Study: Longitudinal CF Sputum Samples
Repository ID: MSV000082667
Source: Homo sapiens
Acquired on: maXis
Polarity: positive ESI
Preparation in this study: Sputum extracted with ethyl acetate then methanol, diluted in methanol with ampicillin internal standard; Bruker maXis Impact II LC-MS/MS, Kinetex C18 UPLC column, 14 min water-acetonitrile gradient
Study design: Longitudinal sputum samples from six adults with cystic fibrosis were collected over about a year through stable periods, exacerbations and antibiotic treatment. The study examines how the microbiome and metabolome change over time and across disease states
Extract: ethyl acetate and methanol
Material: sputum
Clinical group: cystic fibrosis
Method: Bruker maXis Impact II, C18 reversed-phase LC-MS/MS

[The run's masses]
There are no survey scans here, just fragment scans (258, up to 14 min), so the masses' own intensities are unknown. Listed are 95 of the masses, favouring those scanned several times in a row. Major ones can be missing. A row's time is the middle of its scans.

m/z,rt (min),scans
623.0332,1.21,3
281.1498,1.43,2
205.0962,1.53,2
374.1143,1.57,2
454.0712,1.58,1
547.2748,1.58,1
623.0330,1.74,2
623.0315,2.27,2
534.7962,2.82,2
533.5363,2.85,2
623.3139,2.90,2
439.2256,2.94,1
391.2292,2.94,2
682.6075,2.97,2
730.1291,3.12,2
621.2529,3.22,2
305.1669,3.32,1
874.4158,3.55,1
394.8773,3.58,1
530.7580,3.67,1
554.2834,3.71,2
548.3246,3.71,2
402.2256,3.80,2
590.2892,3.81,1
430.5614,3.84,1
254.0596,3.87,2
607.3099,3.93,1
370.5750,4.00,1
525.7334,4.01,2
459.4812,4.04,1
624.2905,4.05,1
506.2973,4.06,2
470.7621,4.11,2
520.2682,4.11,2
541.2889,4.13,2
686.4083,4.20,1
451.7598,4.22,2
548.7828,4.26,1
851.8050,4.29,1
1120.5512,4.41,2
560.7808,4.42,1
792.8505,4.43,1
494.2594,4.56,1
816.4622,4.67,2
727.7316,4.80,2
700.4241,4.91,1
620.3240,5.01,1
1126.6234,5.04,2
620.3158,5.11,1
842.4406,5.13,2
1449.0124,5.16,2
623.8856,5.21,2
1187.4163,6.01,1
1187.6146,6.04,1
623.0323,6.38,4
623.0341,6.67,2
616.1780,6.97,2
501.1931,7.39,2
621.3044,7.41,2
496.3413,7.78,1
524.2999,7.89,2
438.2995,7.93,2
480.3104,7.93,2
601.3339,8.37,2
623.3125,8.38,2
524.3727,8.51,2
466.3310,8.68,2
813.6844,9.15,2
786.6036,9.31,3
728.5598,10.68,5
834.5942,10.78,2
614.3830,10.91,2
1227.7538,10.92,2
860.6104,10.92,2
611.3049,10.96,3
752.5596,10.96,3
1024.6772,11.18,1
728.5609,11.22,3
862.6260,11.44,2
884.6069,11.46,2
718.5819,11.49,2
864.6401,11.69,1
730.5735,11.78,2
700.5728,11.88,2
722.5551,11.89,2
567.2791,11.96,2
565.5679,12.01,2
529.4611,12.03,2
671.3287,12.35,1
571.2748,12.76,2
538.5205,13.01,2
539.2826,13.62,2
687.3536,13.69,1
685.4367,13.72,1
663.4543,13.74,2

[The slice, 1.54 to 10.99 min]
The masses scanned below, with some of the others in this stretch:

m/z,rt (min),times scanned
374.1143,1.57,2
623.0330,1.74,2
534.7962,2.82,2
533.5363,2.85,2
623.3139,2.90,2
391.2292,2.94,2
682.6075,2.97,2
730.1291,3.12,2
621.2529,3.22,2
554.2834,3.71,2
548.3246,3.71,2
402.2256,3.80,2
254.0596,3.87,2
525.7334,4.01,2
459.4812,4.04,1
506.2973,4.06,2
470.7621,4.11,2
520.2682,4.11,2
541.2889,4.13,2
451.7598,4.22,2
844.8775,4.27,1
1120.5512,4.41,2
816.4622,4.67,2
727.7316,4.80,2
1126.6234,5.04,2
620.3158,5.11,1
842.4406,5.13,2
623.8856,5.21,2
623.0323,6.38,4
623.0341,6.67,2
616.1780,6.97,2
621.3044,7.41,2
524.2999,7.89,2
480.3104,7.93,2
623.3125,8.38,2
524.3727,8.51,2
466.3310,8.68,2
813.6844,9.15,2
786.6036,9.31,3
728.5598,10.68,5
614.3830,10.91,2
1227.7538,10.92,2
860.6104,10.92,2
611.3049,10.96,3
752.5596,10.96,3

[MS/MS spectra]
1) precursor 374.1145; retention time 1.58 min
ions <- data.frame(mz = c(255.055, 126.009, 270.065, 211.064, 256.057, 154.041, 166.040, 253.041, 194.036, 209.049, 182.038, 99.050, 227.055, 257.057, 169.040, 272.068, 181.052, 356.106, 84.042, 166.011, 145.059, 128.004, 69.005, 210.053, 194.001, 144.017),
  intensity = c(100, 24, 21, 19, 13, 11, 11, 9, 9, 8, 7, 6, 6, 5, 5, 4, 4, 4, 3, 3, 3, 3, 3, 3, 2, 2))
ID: [M+H]+ of C13H19N5O6S; best candidate, uncertain: CC(N)C(NC(=O)C(=NOC(C)(C)C(=O)O)c1csc(N)n1)C(=O)O. Confidence 0.67. Likely class: Carboxylic acids and derivatives.
Assigned peaks: m/z 182.038 C7H8N3OS+ loss of C6H12N2O5; m/z 209.049 C8H9N4OS+ loss of C5H11NO5; m/z 255.055 C9H11N4O3S+ loss of C4H9NO3; m/z 270.065 C9H12N5O3S+ loss of C4H8O3
Structure candidates for C13H19N5O6S [M+H]+, most likely first: CC(N)C(NC(=O)C(=NOC(C)(C)C(=O)O)c1csc(N)n1)C(=O)O (0.67); other (0.33)

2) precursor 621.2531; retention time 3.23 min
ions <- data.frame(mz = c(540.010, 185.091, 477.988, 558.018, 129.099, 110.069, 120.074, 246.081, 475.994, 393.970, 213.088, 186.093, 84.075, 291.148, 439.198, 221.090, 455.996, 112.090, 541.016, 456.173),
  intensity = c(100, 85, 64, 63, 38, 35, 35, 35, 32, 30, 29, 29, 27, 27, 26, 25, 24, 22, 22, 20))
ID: Tentative composition C27H37N6O11+. This scan alone may not settle the call.

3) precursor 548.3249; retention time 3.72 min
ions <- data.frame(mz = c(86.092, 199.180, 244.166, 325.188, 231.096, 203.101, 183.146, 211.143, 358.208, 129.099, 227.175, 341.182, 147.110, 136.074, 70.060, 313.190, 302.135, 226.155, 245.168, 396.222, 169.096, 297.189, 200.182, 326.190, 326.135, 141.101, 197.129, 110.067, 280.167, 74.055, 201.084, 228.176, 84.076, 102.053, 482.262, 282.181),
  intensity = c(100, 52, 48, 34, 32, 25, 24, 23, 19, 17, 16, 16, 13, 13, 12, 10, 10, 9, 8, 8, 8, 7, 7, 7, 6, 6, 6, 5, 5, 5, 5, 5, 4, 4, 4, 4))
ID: Tentative composition C27H50NO8S+. The call may need more than this one scan. Much of the strong signal is not assigned to this ion.

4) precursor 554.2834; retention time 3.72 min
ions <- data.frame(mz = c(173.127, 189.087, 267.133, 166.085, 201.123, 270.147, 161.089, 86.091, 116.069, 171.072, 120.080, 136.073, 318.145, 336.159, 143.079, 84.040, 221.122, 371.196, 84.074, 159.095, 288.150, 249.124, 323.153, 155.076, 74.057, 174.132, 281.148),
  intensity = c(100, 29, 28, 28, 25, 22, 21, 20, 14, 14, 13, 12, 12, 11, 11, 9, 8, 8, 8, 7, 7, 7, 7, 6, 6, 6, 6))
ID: Likely formula C25H39N5O9 ([M+H]+, ion C25H40N5O9+). Confidence 0.87.
Assigned peaks: m/z 120.080 C8H10N+; m/z 166.085 C9H12NO2+; m/z 173.127 C8H17N2O2+; m/z 189.087 C7H13N2O4+; m/z 201.123 C9H17N2O3+; m/z 249.124 C13H17N2O3+; m/z 267.133 C13H19N2O4+; m/z 270.147 C17H20NO2+; m/z 281.148 C14H21N2O4+; m/z 318.145 C16H20N3O4+; m/z 323.153 C11H23N4O7+; m/z 371.196 C21H27N2O4+ loss of C4H13N3O5
Structure candidates for C25H39N5O9 [M+H]+, most likely first: CC(C)CC(NC(=O)C(N)CO)C(=O)NC(CO)C(=O)NC(C(=O)NC(Cc1ccccc1)C(=O)O)C(C)O (in silico) (0.07); CCC(C)C(NC(=O)C(N)CO)C(=O)NC(CO)C(=O)NC(C(=O)NC(Cc1ccccc1)C(=O)O)C(C)O (in silico) (0.04); other (0.89)

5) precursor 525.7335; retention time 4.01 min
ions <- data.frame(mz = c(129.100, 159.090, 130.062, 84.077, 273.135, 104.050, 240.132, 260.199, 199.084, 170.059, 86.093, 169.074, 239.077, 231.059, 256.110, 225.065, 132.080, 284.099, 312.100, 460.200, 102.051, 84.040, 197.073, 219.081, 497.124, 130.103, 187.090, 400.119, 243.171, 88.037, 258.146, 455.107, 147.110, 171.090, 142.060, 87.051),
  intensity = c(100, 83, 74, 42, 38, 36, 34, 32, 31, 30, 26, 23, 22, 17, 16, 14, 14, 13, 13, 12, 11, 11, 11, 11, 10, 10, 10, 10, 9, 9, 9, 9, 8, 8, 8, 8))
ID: By mass alone: 104.050 C7H6N+. No formula scored well. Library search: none.

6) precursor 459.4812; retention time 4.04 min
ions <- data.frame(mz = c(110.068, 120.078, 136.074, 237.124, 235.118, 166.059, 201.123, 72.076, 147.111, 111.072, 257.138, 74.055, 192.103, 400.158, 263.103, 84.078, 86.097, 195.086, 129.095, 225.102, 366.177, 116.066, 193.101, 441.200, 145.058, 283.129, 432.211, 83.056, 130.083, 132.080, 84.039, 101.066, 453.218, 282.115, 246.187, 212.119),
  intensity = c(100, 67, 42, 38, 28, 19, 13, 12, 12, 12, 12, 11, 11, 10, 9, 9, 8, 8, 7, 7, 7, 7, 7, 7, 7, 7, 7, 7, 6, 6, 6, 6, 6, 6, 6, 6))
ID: By mass alone: 147.111 C6H15N2O2+, 132.080 C9H10N+. No formula scored well. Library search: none.

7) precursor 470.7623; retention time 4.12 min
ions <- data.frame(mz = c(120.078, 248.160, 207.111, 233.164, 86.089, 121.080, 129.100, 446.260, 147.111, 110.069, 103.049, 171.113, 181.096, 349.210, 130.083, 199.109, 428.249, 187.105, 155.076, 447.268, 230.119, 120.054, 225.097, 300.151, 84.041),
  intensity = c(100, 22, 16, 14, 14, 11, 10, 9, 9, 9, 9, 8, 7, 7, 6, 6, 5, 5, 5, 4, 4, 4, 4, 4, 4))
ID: By mass alone: 147.111 C6H15N2O2+, 103.049 C3H7N2O2+. No formula scored well. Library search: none.

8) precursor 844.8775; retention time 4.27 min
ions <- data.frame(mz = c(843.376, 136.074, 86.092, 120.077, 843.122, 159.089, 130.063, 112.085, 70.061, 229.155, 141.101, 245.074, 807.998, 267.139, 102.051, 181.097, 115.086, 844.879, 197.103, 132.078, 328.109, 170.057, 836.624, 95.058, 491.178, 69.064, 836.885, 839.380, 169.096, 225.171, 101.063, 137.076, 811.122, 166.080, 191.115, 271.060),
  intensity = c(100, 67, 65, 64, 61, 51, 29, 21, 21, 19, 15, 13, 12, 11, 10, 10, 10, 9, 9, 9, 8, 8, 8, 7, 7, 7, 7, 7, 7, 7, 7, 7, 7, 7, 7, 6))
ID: By mass alone: 115.086 C5H11N2O+. No formula scored well. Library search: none.

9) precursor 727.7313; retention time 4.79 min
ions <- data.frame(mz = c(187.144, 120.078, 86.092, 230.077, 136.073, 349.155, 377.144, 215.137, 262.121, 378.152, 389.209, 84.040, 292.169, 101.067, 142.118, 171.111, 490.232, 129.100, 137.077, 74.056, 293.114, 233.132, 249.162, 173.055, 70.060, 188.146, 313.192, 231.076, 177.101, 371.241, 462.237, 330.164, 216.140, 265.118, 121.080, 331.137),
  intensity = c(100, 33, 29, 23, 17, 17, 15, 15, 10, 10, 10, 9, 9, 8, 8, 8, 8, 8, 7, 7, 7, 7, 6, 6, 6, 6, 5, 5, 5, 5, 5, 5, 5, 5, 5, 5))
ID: Ranked ion formulas (unconfirmed): C45H95N2O4+, score 0.10. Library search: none.

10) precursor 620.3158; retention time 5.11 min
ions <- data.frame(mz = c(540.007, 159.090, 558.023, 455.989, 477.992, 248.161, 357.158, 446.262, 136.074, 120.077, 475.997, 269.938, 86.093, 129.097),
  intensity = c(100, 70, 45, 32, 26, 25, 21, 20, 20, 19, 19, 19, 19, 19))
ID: Tentative composition C25H50NO16+. The call may need more than this one scan. Much of the strong signal is not assigned to this ion.

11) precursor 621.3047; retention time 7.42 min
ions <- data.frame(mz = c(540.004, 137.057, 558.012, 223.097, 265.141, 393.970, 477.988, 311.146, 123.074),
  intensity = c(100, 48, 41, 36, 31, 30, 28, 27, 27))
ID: Tentative composition C29H50O12P+. This scan alone may not settle the call. Much of the strong signal is not assigned to this ion.

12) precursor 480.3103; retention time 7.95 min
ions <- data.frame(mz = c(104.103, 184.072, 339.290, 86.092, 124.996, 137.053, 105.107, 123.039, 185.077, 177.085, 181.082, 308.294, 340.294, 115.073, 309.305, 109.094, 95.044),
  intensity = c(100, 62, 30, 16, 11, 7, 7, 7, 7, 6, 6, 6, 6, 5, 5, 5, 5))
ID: Ion formula C23H47NO7P+; adduct and structure open. This scan alone may not settle the call. Much of the strong signal is not assigned to this ion.

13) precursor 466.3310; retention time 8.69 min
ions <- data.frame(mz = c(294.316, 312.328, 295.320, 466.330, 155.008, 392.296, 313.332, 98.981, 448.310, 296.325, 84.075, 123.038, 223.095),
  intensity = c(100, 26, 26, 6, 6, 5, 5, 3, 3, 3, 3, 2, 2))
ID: Tentatively the lipid LPE O-18:1 (C23H48NO6P, [M+H]+). This ion alone may not settle the call. Confidence 0.57.
Assigned peaks: m/z 294.316 C20H40N+ loss of C3H9O6P; m/z 466.330 precursor

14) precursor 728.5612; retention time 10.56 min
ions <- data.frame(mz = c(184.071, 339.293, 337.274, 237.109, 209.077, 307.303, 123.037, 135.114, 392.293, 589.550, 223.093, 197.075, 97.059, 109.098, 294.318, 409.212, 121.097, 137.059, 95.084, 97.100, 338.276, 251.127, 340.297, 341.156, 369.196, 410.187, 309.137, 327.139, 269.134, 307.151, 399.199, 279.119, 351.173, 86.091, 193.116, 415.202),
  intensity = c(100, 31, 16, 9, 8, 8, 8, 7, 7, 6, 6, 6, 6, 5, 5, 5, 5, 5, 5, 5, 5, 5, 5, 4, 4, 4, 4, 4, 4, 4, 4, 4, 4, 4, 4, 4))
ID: Tentative composition C41H79NO7P+. Confidence 0.61. Likely class: Glycerophospholipids.
Assigned peaks: m/z 97.100 C7H13+; m/z 137.059 C8H9O2+; m/z 251.127 C14H19O4+; m/z 339.293 C24H37N+•; m/z 589.550 C39H73O3+ loss of C2H6NO4P

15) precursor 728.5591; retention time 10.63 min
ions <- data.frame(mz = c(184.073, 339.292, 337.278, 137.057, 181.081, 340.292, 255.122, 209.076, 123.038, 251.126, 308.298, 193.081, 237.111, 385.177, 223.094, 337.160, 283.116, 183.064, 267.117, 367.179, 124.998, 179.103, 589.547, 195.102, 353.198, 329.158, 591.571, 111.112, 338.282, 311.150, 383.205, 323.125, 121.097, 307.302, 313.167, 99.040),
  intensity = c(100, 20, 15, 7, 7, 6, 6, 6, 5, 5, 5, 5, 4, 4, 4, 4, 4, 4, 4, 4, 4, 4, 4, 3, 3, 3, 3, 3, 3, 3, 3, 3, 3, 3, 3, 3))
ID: Ion formula C41H79NO7P+; adduct and structure open. Confidence 0.96. Likely class: Glycerophospholipids. This scan alone may not settle the call.
Assigned peaks: m/z 183.064 C9H11O4+; m/z 184.073 C5H15NO4P+; m/z 223.094 C12H15O4+; m/z 237.111 C13H17O4+; m/z 251.126 C14H19O4+; m/z 337.278 C24H35N+•; m/z 339.292 C24H37N+•

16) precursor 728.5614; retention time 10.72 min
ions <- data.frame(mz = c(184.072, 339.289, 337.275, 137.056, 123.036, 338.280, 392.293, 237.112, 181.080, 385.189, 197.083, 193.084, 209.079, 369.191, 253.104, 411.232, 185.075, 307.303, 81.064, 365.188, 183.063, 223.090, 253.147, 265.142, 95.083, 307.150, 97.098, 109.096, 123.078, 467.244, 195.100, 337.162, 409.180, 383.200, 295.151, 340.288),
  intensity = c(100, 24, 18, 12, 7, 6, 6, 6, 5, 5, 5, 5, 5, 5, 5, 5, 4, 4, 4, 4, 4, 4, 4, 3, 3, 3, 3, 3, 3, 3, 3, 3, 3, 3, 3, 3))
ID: Ion formula C41H79NO7P+; adduct and structure open. Confidence 0.96. Likely class: Glycerophospholipids. This scan alone may not settle the call.
Assigned peaks: m/z 184.072 C5H15NO4P+; m/z 209.079 C11H13O4+; m/z 237.112 C13H17O4+; m/z 339.289 C21H39O3+; m/z 385.189 C23H30O3P+

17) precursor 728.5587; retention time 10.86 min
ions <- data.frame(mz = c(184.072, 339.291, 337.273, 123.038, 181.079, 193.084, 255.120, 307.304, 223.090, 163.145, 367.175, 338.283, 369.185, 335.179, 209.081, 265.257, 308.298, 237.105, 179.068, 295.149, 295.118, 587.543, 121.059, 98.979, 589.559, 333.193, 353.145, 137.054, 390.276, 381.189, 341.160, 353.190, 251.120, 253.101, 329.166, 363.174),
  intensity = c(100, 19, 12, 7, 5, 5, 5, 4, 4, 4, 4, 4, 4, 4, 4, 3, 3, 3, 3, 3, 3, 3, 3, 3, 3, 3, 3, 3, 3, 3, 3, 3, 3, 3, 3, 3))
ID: Ion formula C41H79NO7P+; adduct and structure open. Confidence 0.94. Likely class: Glycerophospholipids. This scan alone may not settle the call.
Assigned peaks: m/z 184.072 C5H15NO4P+; m/z 193.084 C11H13O3+; m/z 337.273 C21H37O3+; m/z 339.291 C24H37N+•

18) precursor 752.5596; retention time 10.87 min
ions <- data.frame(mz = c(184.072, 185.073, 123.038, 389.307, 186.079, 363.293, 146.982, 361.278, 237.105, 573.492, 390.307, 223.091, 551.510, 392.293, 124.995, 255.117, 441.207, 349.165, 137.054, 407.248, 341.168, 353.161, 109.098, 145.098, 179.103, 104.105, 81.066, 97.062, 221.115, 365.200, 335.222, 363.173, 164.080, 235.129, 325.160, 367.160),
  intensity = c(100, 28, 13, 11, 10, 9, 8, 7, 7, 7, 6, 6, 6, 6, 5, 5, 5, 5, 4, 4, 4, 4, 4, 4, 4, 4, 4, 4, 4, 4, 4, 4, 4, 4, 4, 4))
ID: Likely formula C43H78NO7P ([M+H]+, ion C43H79NO7P+). Confidence 0.80. Likely class: Glycerophospholipids.
Assigned peaks: m/z 184.072 C5H15NO4P+; m/z 255.117 C20H15+

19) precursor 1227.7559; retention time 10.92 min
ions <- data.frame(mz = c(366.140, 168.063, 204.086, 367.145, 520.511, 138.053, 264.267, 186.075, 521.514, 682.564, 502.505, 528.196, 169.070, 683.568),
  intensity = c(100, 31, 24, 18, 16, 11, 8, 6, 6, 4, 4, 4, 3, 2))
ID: [M+H]+ of C60H110N2O23; a weak lead is CCCCCCCCCCCCCC=CC(O)C(COC1OC(CO)C(OC2OC(CO)C(OC3OC(CO)C(O)C(O)C3NC(C)=O)C(OC3OC(CO)C(O)C(O)C3O)C2O)C(O)C1O)NC(=O)CCCCCCCCCCCCCCC or something close to it. Confidence 0.52.
Assigned peaks: m/z 186.075 C8H12NO4+; m/z 204.086 C8H14NO5+; m/z 264.267 C18H34N+

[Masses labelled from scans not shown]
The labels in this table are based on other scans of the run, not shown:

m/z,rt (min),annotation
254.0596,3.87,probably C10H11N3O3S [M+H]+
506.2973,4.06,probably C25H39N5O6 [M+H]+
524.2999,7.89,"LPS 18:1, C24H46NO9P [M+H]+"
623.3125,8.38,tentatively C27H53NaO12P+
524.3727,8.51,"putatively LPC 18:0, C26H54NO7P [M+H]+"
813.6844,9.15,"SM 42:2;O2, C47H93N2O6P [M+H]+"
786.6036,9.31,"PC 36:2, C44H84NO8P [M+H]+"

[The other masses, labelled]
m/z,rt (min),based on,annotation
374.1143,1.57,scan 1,"tentatively CC(N)C(NC(=O)C(=NOC(C)(C)C(=O)O)c1csc(N)n1)C(=O)O, C13H19N5O6S [M+H]+"
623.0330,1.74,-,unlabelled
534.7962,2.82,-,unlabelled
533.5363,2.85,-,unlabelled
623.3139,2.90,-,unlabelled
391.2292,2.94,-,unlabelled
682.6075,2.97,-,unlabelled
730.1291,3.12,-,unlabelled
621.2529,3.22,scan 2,tentatively C27H37N6O11+
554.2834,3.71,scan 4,probably C25H39N5O9 [M+H]+
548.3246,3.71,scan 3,tentatively C27H50NO8S+ (the spectrum may be mixed)
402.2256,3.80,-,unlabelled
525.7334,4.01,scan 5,unlabelled
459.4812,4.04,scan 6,unlabelled
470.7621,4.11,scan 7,unlabelled
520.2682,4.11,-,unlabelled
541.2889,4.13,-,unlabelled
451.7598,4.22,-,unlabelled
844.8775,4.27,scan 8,unlabelled
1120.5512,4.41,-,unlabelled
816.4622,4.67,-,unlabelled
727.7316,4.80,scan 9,unlabelled
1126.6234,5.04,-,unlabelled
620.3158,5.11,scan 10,tentatively C25H50NO16+ (the spectrum may be mixed)
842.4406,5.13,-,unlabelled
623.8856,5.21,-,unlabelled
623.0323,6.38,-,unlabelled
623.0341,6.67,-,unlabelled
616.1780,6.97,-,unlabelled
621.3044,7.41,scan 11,tentatively C29H50O12P+ (the spectrum may be mixed)
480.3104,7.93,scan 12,probably C23H47NO7P+ (the spectrum may be mixed)
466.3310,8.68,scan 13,"tentatively LPE O-18:1, C23H48NO6P [M+H]+"
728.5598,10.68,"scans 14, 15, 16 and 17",tentatively C41H79NO7P+
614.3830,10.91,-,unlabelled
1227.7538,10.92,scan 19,"tentatively CCCCCCCCCCCCCC=CC(O)C(COC1OC(CO)C(OC2OC(CO)C(OC3OC(CO)C(O)C(O)C3NC(C)=O)C(OC3OC(CO)C(O)C(O)C3O)C2O)C(O)C1O)NC(=O)CCCCCCCCCCCCCCC or an isomer, C60H110N2O23 [M+H]+"
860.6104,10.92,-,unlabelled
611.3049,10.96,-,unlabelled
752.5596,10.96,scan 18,probably C43H78NO7P [M+H]+